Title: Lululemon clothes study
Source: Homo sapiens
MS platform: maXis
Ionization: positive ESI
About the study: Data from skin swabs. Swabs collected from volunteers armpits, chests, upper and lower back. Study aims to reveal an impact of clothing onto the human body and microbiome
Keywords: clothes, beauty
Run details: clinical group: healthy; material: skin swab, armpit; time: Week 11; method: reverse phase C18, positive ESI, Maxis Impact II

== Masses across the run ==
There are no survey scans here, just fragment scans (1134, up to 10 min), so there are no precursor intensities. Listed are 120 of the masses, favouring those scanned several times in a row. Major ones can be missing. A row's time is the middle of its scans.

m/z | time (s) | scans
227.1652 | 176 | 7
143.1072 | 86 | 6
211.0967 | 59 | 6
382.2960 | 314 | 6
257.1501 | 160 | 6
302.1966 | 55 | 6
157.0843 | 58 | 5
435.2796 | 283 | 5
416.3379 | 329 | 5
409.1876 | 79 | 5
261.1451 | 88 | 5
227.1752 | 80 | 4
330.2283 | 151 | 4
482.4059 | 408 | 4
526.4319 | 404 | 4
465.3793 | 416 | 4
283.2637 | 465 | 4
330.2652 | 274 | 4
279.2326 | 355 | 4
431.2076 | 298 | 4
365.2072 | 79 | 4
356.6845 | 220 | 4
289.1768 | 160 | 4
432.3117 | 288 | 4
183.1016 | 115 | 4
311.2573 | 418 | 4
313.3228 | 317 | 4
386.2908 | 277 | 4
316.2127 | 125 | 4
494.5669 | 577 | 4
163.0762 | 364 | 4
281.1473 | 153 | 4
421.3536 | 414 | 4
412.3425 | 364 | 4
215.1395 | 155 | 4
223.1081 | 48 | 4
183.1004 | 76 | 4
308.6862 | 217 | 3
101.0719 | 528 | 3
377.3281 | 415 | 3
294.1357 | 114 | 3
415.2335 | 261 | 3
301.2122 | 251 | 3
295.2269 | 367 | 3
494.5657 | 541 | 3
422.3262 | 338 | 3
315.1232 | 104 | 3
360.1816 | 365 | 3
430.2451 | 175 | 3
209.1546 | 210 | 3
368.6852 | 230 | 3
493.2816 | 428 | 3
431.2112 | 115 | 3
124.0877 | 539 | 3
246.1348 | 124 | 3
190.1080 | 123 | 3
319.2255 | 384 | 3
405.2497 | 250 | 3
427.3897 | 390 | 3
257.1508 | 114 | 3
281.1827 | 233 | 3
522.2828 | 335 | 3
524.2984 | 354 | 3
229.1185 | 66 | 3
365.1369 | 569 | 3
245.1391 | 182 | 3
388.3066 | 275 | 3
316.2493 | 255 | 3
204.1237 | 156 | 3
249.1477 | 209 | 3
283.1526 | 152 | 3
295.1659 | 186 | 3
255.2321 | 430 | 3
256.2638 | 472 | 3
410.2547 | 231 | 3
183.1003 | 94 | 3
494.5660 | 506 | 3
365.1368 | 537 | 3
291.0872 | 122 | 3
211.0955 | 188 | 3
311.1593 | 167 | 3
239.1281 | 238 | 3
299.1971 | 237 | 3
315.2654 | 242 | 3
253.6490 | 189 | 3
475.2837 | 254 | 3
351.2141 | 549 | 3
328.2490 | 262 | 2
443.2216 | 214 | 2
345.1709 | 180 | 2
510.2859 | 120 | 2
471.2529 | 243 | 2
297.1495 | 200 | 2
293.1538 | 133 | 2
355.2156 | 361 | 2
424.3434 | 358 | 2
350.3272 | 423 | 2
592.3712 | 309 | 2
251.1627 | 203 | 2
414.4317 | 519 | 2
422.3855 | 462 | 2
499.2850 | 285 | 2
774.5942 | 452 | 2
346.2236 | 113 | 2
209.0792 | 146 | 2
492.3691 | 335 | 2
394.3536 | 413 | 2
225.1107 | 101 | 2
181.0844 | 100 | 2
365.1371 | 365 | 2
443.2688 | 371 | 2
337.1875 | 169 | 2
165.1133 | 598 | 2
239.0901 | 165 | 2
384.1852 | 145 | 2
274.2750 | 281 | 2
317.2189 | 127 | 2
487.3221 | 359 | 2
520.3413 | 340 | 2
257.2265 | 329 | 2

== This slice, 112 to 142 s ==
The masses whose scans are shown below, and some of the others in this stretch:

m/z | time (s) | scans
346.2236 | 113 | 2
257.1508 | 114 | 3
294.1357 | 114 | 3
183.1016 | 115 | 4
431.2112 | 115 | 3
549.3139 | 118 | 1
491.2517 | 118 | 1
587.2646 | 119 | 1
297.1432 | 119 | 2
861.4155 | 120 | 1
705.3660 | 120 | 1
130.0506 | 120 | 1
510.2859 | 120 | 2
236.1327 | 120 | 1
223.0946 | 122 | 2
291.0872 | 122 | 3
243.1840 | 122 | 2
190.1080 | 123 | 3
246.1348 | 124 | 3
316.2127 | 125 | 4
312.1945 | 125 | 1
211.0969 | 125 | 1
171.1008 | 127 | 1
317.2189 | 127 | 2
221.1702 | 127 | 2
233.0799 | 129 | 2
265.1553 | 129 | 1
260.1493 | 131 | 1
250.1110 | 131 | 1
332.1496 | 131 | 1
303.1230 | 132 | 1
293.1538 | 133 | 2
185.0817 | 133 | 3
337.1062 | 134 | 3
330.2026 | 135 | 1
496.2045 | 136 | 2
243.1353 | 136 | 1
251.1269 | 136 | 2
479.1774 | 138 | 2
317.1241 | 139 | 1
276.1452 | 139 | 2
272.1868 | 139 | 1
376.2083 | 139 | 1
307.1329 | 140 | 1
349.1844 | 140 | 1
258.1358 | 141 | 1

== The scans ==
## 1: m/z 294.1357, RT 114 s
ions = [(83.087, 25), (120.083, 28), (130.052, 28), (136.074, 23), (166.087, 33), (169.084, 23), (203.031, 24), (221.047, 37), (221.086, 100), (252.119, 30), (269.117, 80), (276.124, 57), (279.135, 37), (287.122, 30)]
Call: Best ion formula, uncertain: C15H20NO5+. This scan alone may not settle the call. Some main peaks are unassigned, so the spectrum may be mixed.

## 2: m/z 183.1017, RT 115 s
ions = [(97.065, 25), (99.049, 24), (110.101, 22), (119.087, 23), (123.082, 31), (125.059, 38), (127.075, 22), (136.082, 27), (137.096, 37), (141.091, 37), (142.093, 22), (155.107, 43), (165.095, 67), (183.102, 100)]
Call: C10H15O3+; most likely C10H14O3 as [M+H]+. No structure assigned. Estimated probability 0.77.
Assigned peaks: 97.065: C6H9O+ (C4H6O2 lost); 119.087: C9H11+ (CH2O2 + H2O lost); 123.082: C8H11O+ (C2H4O2 lost); 125.059: C7H9O2+ (C3H6O lost); 127.075: C7H11O2+ (C3H4O lost); 137.096: C9H13O+ (CH2O2 lost); 141.091: C8H13O2+ (C2H2O lost); 155.107: C9H15O2+ (CO lost); 183.102: precursor

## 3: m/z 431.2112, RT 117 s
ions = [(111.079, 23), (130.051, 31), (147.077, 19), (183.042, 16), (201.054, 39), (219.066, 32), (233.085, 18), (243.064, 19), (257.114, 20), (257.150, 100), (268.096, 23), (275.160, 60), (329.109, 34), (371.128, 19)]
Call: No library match. Ranked ion formulas (unconfirmed): C22H31N4O3S+ 0.10.

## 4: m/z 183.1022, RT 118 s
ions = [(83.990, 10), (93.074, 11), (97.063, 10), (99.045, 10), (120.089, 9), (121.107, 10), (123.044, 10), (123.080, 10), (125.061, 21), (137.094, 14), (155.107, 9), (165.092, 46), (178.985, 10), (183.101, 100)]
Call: C10H15O3+; most likely C10H14O3 as [M+H]+. No structure assigned. Estimated probability 0.72.
Assigned peaks: 97.063: C6H9O+ (C4H6O2 lost); 99.045: C5H7O2+ (C5H8O lost); 123.044: C7H7O2+ (C3H8O lost); 123.080: C8H11O+ (C2H4O2 lost); 125.061: C7H9O2+ (C3H6O lost); 137.094: C9H13O+ (CH2O2 lost); 155.107: C9H15O2+ (CO lost); 165.092: C10H13O2+ (H2O lost); 183.101: precursor
Candidates for C10H14O3 [M+H]+, with the chance of each: UNII-14V1A0283O, CC(=O)CCC1=CC(=O)OC1(C)C (0.06); CC1(O)COC2=C1C(=O)CCCC2 (0.06); none of these (0.88)

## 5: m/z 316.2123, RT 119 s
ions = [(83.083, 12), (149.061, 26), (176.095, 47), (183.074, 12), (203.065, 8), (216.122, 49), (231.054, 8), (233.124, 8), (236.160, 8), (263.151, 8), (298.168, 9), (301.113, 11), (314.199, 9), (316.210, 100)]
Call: Likely COC(=O)CCC(=O)OCCN1C(C)(C)CC(O)CC1(C)C (C16H29NO5, [M+H]+).

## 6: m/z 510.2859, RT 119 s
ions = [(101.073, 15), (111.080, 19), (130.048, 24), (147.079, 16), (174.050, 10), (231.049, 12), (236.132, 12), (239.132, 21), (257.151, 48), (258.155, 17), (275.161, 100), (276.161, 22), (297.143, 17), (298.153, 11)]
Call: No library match. No confident formula. Fragments with one fitting formula: 101.073 C4H9N2O+.

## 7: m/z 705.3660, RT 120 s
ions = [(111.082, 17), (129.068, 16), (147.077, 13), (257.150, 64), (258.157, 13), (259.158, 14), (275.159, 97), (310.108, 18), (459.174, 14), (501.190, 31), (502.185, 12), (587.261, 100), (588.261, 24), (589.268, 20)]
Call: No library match. No confident formula.

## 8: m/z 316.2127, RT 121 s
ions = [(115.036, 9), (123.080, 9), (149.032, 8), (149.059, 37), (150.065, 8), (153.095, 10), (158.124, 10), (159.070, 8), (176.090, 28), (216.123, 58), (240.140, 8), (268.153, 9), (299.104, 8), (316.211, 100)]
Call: Best ion formula, uncertain: C16H30NO5+. Estimated probability 0.65.
Assigned peaks: 123.080: C8H11O+; 149.059: C9H9O2+; 176.090: C7H14NO4+; 216.123: C10H18NO4+; 268.153: C14H22NO4+; 316.211: precursor
Candidates for C16H29NO5 [M+H]+, with the chance of each: COC(=O)CCC(=O)OCCN1C(C)(C)CC(O)CC1(C)C (0.38); C=C(CC(=O)OC)OOCCN1C(C)(C)CC(O)CC1(C)C (0.06); COC(=O)CCC(=O)OCCN1C(C)(C)CCC(O)C1(C)C (0.04); none of these (0.52)

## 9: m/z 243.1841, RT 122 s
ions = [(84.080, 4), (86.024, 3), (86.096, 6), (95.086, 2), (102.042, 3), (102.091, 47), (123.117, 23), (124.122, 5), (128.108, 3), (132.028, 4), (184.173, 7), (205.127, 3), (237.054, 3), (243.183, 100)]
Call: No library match. No confident formula. Fragments with one fitting formula: 86.096 C5H12N+, 86.024 C3H4NO2+, 84.080 C5H10N+.

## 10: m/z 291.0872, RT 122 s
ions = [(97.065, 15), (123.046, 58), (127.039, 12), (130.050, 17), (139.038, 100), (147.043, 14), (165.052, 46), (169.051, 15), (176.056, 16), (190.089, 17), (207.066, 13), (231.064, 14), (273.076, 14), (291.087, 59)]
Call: Likely epicatechin, Oc1cc(O)c2c(c1)OC(c1ccc(O)c(O)c1)C(O)C2 (C15H14O6, [M+H]+). Estimated probability 0.77.
Assigned peaks: 97.065: C6H9O+; 123.046: C7H7O2+; 127.039: C6H7O3+; 139.038: C7H7O3+; 147.043: C9H7O2+; 169.051: C8H9O4+; 207.066: C11H11O4+ (C4H4O2 lost); 231.064: C13H11O4+ (C2H4O2 lost); 273.076: C15H13O5+ (H2O lost); 291.087: precursor
Candidates for C15H14O6 [M+H]+, with the chance of each: epicatechin, Oc1cc(O)c2c(c1)OC(c1ccc(O)c(O)c1)C(O)C2 (0.77); 3`,4,4`,5,7-Pentahydroxyflavan, Oc1cc(O)c2c(c1)OC(c1ccc(O)c(O)c1)CC2O (0.05); Oc1cc(O)c(CC2OC2c2ccc(O)c(O)c2)c(O)c1 (0.04); none of these (0.14)

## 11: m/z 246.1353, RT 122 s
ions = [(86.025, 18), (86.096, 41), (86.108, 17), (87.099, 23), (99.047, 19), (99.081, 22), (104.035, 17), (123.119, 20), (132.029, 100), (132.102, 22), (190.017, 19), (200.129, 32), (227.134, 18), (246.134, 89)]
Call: Best ion formula, uncertain: C11H20NO5+. This scan alone may not settle the call. Estimated probability 0.69.
Assigned peaks: 86.025: C3H4NO2+; 86.096: C5H12N+; 99.081: C6H11O+; 104.035: C3H6NO3+; 132.029: C4H6NO4+; 132.102: C6H14NO2+; 200.129: C10H18NO3+ (CH2O2 lost); 246.134: precursor

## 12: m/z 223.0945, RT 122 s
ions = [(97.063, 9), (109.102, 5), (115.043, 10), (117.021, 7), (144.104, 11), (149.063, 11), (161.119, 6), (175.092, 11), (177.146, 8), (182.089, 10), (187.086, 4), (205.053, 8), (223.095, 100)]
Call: Best ion formula, uncertain: C10H16NaO4+. Another ion of the same compound would help confirm this.

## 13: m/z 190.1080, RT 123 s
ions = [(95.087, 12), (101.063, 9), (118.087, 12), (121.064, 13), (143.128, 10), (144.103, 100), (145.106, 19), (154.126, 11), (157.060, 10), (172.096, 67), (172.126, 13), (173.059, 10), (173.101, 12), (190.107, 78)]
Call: Composition C8H16NO4+; not identified further. This scan alone may not settle the call. Estimated probability 0.98.
Assigned peaks: 95.087: C7H11+ (CH5NO4 lost); 118.087: C5H12NO2+ (C3H4O2 lost); 144.103: C7H14NO2+ (CH2O2 lost); 172.096: C8H14NO3+ (H2O lost); 190.107: precursor

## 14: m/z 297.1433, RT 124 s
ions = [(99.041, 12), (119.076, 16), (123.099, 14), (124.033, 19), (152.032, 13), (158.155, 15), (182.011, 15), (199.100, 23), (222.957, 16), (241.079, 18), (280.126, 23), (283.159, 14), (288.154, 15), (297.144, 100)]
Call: Best ion formula, uncertain: C12H22N2NaO5+. This scan alone may not settle the call.

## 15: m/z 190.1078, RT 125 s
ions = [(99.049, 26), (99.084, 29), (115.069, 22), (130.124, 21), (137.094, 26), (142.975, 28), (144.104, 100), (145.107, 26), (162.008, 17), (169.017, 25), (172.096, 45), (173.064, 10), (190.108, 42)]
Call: Best ion formula, uncertain: C8H16NO4+.

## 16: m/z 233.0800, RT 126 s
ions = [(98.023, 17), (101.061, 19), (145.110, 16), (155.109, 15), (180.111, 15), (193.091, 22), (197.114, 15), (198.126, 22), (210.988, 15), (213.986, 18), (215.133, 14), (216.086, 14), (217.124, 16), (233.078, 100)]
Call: Best ion formula, uncertain: C11H14NaO4+. Another ion of the same compound would help confirm this. Some main peaks are unassigned, so the spectrum may be mixed.

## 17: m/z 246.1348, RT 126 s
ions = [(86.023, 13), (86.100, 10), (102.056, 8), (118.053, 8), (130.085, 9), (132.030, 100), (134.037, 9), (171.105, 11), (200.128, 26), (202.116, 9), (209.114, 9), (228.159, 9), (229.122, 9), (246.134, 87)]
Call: C11H20NO5+; most likely C11H19NO5 as [M+H]+. No structure assigned. This scan alone may not settle the call. Estimated probability 0.72.
Assigned peaks: 86.023: C3H4NO2+; 102.056: C4H8NO2+; 130.085: C6H12NO2+; 132.030: C4H6NO4+; 200.128: C10H18NO3+ (CH2O2 lost); 246.134: precursor

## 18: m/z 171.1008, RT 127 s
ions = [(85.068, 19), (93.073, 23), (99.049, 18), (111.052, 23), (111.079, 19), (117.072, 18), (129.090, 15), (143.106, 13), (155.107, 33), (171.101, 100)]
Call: Best ion formula, uncertain: C9H15O3+. This scan alone may not settle the call.

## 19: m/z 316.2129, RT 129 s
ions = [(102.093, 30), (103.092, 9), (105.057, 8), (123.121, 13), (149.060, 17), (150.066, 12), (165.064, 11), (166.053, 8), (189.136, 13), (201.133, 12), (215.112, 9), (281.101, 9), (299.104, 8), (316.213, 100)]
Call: Best ion formula, uncertain: C16H30NO5+. This scan alone may not settle the call.

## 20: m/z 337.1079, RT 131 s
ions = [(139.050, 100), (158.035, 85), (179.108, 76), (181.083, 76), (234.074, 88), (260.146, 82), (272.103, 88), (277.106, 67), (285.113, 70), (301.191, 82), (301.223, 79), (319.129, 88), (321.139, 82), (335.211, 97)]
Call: Best ion formula, uncertain: C18H18NaO5+. Another ion of the same compound would help confirm this.

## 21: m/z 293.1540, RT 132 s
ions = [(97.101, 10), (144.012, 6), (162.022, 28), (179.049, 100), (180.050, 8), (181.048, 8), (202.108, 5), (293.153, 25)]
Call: [M+H]+ of C12H24N2O4S; probably S-(1-hydroxy-3-methylhexan-3-yl)-cysteinylglycine, CCCC(C)(CCO)SCC(N)C(=O)NCC(=O)O or a near isomer. Estimated probability 0.71.
Assigned peaks: 97.101: C7H13+; 144.012: C5H6NO2S+; 162.022: C5H8NO3S+; 179.049: C5H11N2O3S+; 202.108: C9H16NO4+ (C3H9NS lost); 293.153: precursor

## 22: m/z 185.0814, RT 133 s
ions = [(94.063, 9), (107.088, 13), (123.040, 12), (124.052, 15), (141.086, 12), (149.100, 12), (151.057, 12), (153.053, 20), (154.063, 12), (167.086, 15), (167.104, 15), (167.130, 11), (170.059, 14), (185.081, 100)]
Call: Composition C9H13O4+; not identified further. This scan alone may not settle the call.

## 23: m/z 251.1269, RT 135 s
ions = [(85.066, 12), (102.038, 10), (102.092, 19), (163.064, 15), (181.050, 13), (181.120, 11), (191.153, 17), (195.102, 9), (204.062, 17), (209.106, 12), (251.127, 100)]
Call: Best ion formula, uncertain: C12H20NaO4+. This scan alone may not settle the call.

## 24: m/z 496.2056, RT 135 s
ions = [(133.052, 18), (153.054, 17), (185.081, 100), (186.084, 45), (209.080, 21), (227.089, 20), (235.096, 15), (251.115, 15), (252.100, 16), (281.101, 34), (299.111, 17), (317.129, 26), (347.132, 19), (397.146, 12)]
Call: Best ion formula, uncertain: C20H34NO13+. Estimated probability 0.73.
Assigned peaks: 153.054: C8H9O3+; 185.081: C9H13O4+; 209.080: C11H13O4+; 235.096: C13H15O4+; 251.115: C10H19O7+; 252.100: C16H14NO2+; 299.111: C14H19O7+; 347.132: C15H23O9+; 397.146: C19H25O9+

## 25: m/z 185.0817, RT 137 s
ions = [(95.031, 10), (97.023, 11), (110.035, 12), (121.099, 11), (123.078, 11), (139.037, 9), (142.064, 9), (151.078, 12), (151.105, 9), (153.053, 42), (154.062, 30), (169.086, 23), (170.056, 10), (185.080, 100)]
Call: Best ion formula, uncertain: C9H13O4+. Possibly formed in the source.

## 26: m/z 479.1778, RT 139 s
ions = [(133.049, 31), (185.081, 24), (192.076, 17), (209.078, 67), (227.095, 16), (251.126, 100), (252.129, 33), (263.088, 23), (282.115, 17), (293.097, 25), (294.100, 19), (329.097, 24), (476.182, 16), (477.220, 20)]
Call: [M+H]+ of C20H30O13; probably Kelampayoside A, COc1cc(OC2OC(COC3OCC(O)(CO)C3O)C(O)C(O)C2O)cc(OC)c1OC or a near isomer. This scan alone may not settle the call. Estimated probability 0.83.
Assigned peaks: 133.049: C5H9O4+; 185.081: C9H13O4+; 251.126: C14H19O4+
Candidates for C20H30O13 [M+H]+, with the chance of each: Kelampayoside A, COc1cc(OC2OC(COC3OCC(O)(CO)C3O)C(O)C(O)C2O)cc(OC)c1OC (0.22); COc1cc(OC2OC(COC3OCC(O)C(O)C3O)C(O)C(O)C2O)cc(OC)c1OC (0.03); none of these (0.75)

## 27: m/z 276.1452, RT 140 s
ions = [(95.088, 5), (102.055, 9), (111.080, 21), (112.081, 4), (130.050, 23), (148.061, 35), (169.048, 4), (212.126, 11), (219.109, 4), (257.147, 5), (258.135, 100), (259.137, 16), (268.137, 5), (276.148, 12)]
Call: C12H22NO6+; most likely C12H21NO6 as [M+H]+. No structure assigned. Estimated probability 0.94. Likely class: Carboxylic acids and derivatives.
Assigned peaks: 102.055: C4H8NO2+; 111.080: C7H11O+; 130.050: C5H8NO3+; 148.061: C5H10NO4+; 212.126: C11H18NO3+ (CH2O2 + H2O lost); 258.135: C12H20NO5+ (H2O lost)
Candidates for C12H21NO6 [M+H]+, with the chance of each: CCCC(O)CCC(=O)NC(CCC(=O)O)C(=O)O (in silico) (0.08); 2-(3-hydroxyheptanoylamino)pentanedioic acid, CCCCC(O)CC(=O)NC(CCC(=O)O)C(=O)O (in silico) (0.08); none of these (0.84)

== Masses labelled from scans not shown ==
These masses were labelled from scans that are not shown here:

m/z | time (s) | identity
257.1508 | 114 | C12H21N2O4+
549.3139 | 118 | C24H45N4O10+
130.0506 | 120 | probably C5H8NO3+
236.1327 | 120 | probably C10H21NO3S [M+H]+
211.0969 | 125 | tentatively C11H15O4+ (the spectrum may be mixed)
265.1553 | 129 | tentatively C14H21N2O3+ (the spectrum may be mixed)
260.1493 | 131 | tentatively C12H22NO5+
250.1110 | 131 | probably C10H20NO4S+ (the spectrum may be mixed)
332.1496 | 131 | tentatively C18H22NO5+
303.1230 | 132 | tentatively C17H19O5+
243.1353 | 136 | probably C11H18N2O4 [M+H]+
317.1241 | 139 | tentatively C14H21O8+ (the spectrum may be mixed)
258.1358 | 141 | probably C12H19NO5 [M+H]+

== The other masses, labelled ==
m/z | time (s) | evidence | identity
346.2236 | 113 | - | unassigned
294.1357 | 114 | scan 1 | tentatively C15H20NO5+ (the spectrum may be mixed)
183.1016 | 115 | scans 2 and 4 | probably C10H14O3 [M+H]+
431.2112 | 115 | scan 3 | unassigned
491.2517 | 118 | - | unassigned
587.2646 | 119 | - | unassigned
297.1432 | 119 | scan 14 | tentatively C12H22N2NaO5+
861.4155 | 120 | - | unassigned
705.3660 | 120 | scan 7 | unassigned
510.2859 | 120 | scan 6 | unassigned
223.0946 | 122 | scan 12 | tentatively C10H16NaO4+
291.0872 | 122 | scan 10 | likely epicatechin, C15H14O6 [M+H]+
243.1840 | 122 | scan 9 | unassigned
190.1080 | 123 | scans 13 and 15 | probably C8H16NO4+
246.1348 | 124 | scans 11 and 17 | probably C11H19NO5 [M+H]+
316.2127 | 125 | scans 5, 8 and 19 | likely COC(=O)CCC(=O)OCCN1C(C)(C)CC(O)CC1(C)C, C16H29NO5 [M+H]+, usually a lab contaminant
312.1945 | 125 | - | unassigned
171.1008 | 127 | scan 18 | tentatively C9H15O3+
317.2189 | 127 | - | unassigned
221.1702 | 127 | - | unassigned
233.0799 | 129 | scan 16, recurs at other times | tentatively C11H14NaO4+ (the spectrum may be mixed) (perhaps background, or a peak's tail)
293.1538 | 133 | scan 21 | likely S-(1-hydroxy-3-methylhexan-3-yl)-cysteinylglycine or an isomer, C12H24N2O4S [M+H]+
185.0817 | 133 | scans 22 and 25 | probably C9H13O4+
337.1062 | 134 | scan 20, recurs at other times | tentatively C18H18NaO5+ (perhaps background, or a peak's tail)
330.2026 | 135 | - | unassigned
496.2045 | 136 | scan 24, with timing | probably [M+NH4]+ of the molecule that gives 479.1774 (likely Kelampayoside A or an isomer)
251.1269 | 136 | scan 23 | tentatively C12H20NaO4+
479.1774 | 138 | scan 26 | likely Kelampayoside A or an isomer, C20H30O13 [M+H]+
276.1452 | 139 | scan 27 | probably C12H21NO6 [M+H]+
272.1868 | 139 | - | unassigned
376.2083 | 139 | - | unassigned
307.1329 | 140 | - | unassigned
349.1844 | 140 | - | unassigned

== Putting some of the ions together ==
- At 138 s, 2 masses probably come from one molecule, likely Kelampayoside A or an isomer (C20H30O13): 479.1774 [M+H]+ and 496.2045 [M+NH4]+.